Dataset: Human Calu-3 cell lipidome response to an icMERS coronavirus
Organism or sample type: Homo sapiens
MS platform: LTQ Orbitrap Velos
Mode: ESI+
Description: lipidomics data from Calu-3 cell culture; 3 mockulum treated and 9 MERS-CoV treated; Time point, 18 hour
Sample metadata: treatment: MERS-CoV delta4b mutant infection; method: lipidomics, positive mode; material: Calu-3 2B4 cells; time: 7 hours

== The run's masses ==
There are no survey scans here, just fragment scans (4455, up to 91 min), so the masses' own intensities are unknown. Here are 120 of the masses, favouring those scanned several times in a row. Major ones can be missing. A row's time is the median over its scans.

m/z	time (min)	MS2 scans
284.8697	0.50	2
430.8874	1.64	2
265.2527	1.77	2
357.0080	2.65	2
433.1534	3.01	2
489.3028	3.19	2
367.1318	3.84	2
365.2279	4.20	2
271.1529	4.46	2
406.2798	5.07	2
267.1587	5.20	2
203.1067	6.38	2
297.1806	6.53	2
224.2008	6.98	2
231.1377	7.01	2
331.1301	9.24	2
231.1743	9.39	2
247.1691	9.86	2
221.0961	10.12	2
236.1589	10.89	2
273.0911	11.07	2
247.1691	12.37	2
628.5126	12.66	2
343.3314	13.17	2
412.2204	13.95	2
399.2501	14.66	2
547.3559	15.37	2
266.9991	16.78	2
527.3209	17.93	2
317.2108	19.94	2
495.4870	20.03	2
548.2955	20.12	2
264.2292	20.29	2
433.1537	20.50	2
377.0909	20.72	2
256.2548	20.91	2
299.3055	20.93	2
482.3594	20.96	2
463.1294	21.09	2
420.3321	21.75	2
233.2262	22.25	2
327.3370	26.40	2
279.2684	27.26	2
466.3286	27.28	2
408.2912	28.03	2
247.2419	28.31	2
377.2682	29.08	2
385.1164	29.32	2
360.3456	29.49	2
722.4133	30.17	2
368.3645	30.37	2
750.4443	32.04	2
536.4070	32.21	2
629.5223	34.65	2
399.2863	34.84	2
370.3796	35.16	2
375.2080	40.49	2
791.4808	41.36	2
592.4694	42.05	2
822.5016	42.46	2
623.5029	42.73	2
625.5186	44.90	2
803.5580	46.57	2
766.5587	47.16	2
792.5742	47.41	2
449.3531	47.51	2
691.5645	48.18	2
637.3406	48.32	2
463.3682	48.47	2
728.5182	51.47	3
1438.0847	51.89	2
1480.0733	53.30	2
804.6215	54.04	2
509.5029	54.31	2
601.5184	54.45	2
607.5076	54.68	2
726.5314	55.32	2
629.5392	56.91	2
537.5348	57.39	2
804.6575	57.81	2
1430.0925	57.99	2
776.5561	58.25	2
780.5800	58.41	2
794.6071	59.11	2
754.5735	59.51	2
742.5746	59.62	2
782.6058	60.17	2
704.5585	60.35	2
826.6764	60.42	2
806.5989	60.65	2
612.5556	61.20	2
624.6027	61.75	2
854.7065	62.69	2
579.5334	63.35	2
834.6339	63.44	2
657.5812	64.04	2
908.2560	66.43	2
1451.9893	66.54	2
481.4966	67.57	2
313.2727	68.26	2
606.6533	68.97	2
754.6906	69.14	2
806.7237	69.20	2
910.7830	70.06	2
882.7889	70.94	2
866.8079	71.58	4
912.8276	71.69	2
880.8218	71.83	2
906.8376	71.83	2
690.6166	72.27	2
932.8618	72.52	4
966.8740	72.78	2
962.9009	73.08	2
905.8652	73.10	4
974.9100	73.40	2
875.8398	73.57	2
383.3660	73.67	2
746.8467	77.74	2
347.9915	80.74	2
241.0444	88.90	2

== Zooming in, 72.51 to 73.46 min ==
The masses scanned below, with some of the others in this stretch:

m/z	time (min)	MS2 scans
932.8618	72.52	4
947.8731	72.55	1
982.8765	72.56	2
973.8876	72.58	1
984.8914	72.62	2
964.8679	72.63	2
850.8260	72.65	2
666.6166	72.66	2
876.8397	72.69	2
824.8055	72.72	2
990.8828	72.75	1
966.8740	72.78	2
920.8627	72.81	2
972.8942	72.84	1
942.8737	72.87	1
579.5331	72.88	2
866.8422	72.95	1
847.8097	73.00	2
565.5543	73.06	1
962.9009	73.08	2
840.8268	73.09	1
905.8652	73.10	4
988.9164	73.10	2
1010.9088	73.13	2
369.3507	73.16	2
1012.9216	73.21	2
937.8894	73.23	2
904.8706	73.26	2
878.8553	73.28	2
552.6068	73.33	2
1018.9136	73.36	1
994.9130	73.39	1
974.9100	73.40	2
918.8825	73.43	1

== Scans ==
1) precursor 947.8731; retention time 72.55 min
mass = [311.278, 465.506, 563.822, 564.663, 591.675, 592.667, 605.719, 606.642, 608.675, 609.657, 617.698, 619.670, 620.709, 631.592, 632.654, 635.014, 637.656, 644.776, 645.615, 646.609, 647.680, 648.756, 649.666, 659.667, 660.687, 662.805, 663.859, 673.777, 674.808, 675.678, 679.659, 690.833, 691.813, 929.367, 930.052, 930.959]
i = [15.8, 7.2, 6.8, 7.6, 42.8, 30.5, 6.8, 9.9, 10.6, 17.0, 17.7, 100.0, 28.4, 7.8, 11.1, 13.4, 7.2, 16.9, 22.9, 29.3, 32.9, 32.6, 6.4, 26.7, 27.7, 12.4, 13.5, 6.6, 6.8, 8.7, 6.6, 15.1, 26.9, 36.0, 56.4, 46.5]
Ion formula probably C59H115N2O6+. This ion alone may not settle the call.

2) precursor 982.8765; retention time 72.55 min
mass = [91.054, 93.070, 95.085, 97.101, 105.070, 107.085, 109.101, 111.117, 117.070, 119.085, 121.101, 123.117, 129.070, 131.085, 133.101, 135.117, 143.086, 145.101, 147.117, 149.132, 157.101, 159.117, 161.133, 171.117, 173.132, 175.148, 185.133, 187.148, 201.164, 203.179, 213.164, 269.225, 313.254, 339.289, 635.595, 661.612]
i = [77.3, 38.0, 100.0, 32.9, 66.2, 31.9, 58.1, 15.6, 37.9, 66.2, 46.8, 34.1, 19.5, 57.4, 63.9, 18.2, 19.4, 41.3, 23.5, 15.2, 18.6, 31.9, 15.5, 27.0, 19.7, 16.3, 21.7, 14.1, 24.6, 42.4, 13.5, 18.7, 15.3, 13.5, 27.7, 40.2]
C63H116NO6+; most likely C63H112O6 as [M+NH4]+. No structure assigned. Class: Glycerolipids.
Peak formulas, by exact mass:
91.054 = C7H7+
93.070 = C7H9+
95.085 = C7H11+
97.101 = C7H13+
105.070 = C8H9+
107.085 = C8H11+
109.101 = C8H13+
111.117 = C8H15+
117.070 = C9H9+
119.085 = C9H11+
121.101 = C9H13+
123.117 = C9H15+
129.070 = C10H9+
131.085 = C10H11+
133.101 = C10H13+
135.117 = C10H15+
143.086 = C11H11+
145.101 = C11H13+
147.117 = C11H15+
149.132 = C11H17+
157.101 = C12H13+
159.117 = C12H15+
161.133 = C12H17+
171.117 = C13H15+
173.132 = C13H17+
175.148 = C13H19+
185.133 = C14H17+
187.148 = C14H19+
201.164 = C15H21+
203.179 = C15H23+
213.164 = C16H21+
269.225 = C20H29+
313.254 = C22H33O+
339.289 = C21H39O3+
635.595 = C41H79O4+
661.612 = C43H81O4+

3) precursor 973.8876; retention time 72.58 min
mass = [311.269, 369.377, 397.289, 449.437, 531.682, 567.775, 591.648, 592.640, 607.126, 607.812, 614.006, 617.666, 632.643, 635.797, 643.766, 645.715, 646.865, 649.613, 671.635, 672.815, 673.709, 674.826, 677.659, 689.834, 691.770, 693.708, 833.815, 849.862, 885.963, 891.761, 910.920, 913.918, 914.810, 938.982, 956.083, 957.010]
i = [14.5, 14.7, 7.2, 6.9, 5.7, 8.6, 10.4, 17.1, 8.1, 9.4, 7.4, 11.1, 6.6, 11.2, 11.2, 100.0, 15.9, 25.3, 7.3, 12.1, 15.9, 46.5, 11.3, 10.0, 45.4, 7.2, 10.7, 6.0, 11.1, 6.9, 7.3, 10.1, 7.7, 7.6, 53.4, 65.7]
Ion formula probably C61H117N2O6+. This ion alone may not settle the call.

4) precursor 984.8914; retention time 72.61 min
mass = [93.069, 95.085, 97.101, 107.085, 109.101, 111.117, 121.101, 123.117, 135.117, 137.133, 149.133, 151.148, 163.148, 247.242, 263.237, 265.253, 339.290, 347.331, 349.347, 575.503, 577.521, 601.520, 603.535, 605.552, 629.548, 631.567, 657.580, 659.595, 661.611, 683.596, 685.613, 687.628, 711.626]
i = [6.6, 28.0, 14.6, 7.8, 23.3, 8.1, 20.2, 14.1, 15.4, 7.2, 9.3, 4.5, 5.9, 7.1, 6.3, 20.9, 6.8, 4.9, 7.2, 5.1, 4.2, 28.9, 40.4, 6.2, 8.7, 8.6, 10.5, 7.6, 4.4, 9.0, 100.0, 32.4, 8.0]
Level 3: TG 60:4 | C63H114O6 | [M+NH4]+.
Peak formulas, by exact mass:
93.069 = C7H9+
95.085 = C7H11+
97.101 = C7H13+
107.085 = C8H11+
109.101 = C8H13+
111.117 = C8H15+
121.101 = C9H13+
123.117 = C9H15+
135.117 = C10H15+
137.133 = C10H17+
149.133 = C11H17+
151.148 = C11H19+
163.148 = C12H19+
247.242 = C18H31+
263.237 = C18H31O+
265.253 = C18H33O+
339.290 = C21H39O3+
347.331 = C24H43O+
349.347 = C24H45O+
575.503 = C37H67O4+
577.521 = C37H69O4+
601.520 = C39H69O4+
603.535 = C39H71O4+
605.552 = C39H73O4+
629.548 = C41H73O4+
631.567 = C41H75O4+
657.580 = C43H77O4+
659.595 = C43H79O4+
661.611 = C43H81O4+
683.596 = C45H79O4+
685.613 = C45H81O4+
687.628 = C45H83O4+
711.626 = C47H83O4+

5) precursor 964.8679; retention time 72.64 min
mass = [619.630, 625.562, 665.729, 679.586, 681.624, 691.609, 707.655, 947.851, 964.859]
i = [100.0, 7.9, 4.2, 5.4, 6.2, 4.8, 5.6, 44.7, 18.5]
Ion formula probably C63H114NO5+. This scan alone may not settle the call.

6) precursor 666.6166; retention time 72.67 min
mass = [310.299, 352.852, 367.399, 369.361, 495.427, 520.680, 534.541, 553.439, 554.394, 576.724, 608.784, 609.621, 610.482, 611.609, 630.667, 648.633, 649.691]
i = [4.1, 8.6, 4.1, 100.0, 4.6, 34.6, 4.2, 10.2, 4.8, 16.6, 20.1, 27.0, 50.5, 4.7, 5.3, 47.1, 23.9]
Ion formula probably C45H80NO2+. This scan alone may not settle the call.

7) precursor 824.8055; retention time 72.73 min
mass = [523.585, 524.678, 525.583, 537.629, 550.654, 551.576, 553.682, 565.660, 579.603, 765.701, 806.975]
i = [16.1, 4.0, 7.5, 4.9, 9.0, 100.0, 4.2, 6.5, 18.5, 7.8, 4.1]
Ion formula probably C52H106NO5+.
Peak formulas, by exact mass:
551.576 = C37H75O2+

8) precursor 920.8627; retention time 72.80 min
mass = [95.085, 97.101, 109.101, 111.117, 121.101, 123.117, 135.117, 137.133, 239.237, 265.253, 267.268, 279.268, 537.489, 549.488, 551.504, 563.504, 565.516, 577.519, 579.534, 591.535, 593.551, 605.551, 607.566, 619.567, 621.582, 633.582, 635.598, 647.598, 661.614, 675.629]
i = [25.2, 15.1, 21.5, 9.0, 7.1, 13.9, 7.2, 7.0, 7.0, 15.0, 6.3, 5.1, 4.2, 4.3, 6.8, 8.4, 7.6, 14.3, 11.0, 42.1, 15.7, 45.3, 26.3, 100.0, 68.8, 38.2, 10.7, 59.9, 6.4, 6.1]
[M+NH4]+ of TG 55:1, C58H110O6 (rule-based lipid annotation).
Peak formulas, by exact mass:
95.085 = C7H11+
97.101 = C7H13+
109.101 = C8H13+
111.117 = C8H15+
121.101 = C9H13+
123.117 = C9H15+
135.117 = C10H15+
137.133 = C10H17+
239.237 = C16H31O+
265.253 = C18H33O+
267.268 = C18H35O+
279.268 = C19H35O+
537.489 = C34H65O4+
549.488 = C35H65O4+
551.504 = C35H67O4+
563.504 = C36H67O4+
565.516 = C36H69O4+
577.519 = C37H69O4+
579.534 = C37H71O4+
591.535 = C38H71O4+
593.551 = C38H73O4+
605.551 = C39H73O4+
607.566 = C39H75O4+
619.567 = C40H75O4+
621.582 = C40H77O4+
633.582 = C41H77O4+
635.598 = C41H79O4+
647.598 = C42H79O4+
661.614 = C43H81O4+
675.629 = C44H83O4+

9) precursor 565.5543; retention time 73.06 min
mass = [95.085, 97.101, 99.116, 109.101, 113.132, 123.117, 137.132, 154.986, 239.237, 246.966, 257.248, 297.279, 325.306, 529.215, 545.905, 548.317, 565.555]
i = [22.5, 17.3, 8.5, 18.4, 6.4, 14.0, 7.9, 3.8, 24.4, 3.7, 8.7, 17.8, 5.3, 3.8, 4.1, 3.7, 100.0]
Formula only (level 4): C37H72O3, [M+H]+.
Peak formulas, by exact mass:
95.085 = C7H11+
97.101 = C7H13+
99.116 = C7H15+
109.101 = C8H13+
113.132 = C8H17+
123.117 = C9H15+
137.132 = C10H17+
239.237 = C16H31O+
257.248 = C16H33O2+
297.279 = C19H37O2+
565.555 = C37H73O3+ (precursor)

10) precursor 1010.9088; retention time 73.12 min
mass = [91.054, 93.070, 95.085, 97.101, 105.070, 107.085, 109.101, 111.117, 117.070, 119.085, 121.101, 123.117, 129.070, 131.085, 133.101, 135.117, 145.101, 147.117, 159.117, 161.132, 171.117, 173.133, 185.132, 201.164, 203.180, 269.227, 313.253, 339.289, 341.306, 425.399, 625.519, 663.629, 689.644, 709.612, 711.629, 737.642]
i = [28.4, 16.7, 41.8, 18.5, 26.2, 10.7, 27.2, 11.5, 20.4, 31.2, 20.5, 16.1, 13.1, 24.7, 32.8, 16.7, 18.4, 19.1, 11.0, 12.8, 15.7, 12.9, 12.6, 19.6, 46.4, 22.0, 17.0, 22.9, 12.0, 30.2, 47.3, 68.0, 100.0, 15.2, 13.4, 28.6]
Lipid: TG 62:5 (C65H116O6, [M+NH4]+).
Peak formulas, by exact mass:
91.054 = C7H7+
93.070 = C7H9+
95.085 = C7H11+
97.101 = C7H13+
105.070 = C8H9+
107.085 = C8H11+
109.101 = C8H13+
111.117 = C8H15+
117.070 = C9H9+
119.085 = C9H11+
121.101 = C9H13+
123.117 = C9H15+
129.070 = C10H9+
131.085 = C10H11+
133.101 = C10H13+
135.117 = C10H15+
145.101 = C11H13+
147.117 = C11H15+
159.117 = C12H15+
161.132 = C12H17+
171.117 = C13H15+
173.133 = C13H17+
185.132 = C14H17+
201.164 = C15H21+
203.180 = C15H23+
269.227 = C20H29+
313.253 = C22H33O+
339.289 = C21H39O3+
341.306 = C21H41O3+
425.399 = C27H53O3+
625.519 = C41H69O4+
663.629 = C43H83O4+
689.644 = C45H85O4+
709.612 = C47H81O4+
711.629 = C47H83O4+
737.642 = C49H85O4+

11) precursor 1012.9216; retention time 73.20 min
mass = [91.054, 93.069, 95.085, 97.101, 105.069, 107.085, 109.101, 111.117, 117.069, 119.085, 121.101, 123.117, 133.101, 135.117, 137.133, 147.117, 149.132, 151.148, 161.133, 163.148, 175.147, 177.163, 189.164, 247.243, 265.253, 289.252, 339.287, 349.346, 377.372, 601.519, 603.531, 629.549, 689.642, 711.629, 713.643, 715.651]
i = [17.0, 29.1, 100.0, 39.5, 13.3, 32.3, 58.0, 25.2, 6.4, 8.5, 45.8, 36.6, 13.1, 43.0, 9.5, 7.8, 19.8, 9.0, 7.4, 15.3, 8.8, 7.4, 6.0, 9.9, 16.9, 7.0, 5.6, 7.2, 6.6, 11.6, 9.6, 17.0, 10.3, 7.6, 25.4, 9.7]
[M+NH4]+ of TG 62:4, C65H118O6 (rule-based lipid annotation).
Peak formulas, by exact mass:
91.054 = C7H7+
93.069 = C7H9+
95.085 = C7H11+
97.101 = C7H13+
105.069 = C8H9+
107.085 = C8H11+
109.101 = C8H13+
111.117 = C8H15+
117.069 = C9H9+
119.085 = C9H11+
121.101 = C9H13+
123.117 = C9H15+
133.101 = C10H13+
135.117 = C10H15+
137.133 = C10H17+
147.117 = C11H15+
149.132 = C11H17+
151.148 = C11H19+
161.133 = C12H17+
163.148 = C12H19+
175.147 = C13H19+
177.163 = C13H21+
189.164 = C14H21+
265.253 = C18H33O+
289.252 = C20H33O+
349.346 = C24H45O+
601.519 = C39H69O4+
629.549 = C41H73O4+
689.642 = C45H85O4+
711.629 = C47H83O4+
713.643 = C47H85O4+

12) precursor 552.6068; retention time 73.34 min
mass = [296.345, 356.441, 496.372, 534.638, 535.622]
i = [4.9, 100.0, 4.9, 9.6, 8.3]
Ion formula C37H78NO+; adduct and structure open. This scan alone may not settle the call.

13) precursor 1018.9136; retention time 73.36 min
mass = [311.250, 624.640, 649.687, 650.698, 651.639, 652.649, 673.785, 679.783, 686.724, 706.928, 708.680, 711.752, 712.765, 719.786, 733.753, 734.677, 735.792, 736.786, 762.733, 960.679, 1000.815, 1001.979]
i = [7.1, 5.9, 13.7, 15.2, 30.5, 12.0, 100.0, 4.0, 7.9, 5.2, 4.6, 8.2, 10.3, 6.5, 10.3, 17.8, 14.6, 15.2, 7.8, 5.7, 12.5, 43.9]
Ion formula probably C67H120NO5+. This scan alone may not settle the call.

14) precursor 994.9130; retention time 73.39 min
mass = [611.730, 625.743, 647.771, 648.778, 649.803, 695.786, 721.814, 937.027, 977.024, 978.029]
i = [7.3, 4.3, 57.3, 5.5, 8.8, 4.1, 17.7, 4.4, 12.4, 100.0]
Ion formula probably C65H120NO5+. This ion alone may not settle the call.

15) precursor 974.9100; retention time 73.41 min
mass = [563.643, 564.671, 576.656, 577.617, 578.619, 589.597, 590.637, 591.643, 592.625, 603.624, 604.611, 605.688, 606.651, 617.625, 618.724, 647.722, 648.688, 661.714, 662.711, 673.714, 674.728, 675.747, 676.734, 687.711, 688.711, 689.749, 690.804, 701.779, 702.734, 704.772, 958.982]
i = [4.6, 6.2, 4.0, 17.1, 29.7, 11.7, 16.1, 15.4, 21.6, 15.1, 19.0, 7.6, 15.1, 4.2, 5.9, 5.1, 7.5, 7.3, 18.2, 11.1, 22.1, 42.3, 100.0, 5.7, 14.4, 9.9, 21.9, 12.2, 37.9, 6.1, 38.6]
Ion formula probably C62H120NO6+.

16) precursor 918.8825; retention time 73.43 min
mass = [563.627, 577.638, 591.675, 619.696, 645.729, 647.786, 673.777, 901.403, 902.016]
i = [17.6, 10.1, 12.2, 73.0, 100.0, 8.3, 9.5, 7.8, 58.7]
Ion formula probably C59H116NO5+. This scan alone may not settle the call.
Peak formulas, by exact mass:
645.729 = C46H93+

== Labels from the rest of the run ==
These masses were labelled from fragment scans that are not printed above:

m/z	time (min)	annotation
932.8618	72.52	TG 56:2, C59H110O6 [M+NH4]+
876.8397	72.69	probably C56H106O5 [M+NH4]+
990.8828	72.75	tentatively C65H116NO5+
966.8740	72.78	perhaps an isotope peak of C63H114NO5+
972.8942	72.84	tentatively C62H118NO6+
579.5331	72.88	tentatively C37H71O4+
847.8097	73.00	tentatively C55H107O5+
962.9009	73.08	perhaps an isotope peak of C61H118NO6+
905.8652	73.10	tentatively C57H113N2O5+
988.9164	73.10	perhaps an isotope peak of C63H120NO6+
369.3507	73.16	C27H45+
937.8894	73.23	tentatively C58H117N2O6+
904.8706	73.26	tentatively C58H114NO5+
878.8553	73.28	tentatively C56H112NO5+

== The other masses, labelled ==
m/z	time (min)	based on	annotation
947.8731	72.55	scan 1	tentatively C59H115N2O6+
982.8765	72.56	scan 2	probably C63H112O6 [M+NH4]+
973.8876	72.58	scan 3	tentatively C61H117N2O6+
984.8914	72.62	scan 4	TG 60:4, C63H114O6 [M+NH4]+
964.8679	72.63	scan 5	tentatively C63H114NO5+
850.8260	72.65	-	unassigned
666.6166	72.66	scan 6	tentatively C45H80NO2+
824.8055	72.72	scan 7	tentatively C52H106NO5+
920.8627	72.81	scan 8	TG 55:1, C58H110O6 [M+NH4]+
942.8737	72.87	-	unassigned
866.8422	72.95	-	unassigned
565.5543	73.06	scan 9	probably C37H72O3 [M+H]+
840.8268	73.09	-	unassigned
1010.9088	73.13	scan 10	TG 62:5, C65H116O6 [M+NH4]+
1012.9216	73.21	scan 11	TG 62:4, C65H118O6 [M+NH4]+
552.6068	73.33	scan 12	probably C37H78NO+
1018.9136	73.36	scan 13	tentatively C67H120NO5+
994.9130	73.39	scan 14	tentatively C65H120NO5+
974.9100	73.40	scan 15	tentatively C62H120NO6+
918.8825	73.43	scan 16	tentatively C59H116NO5+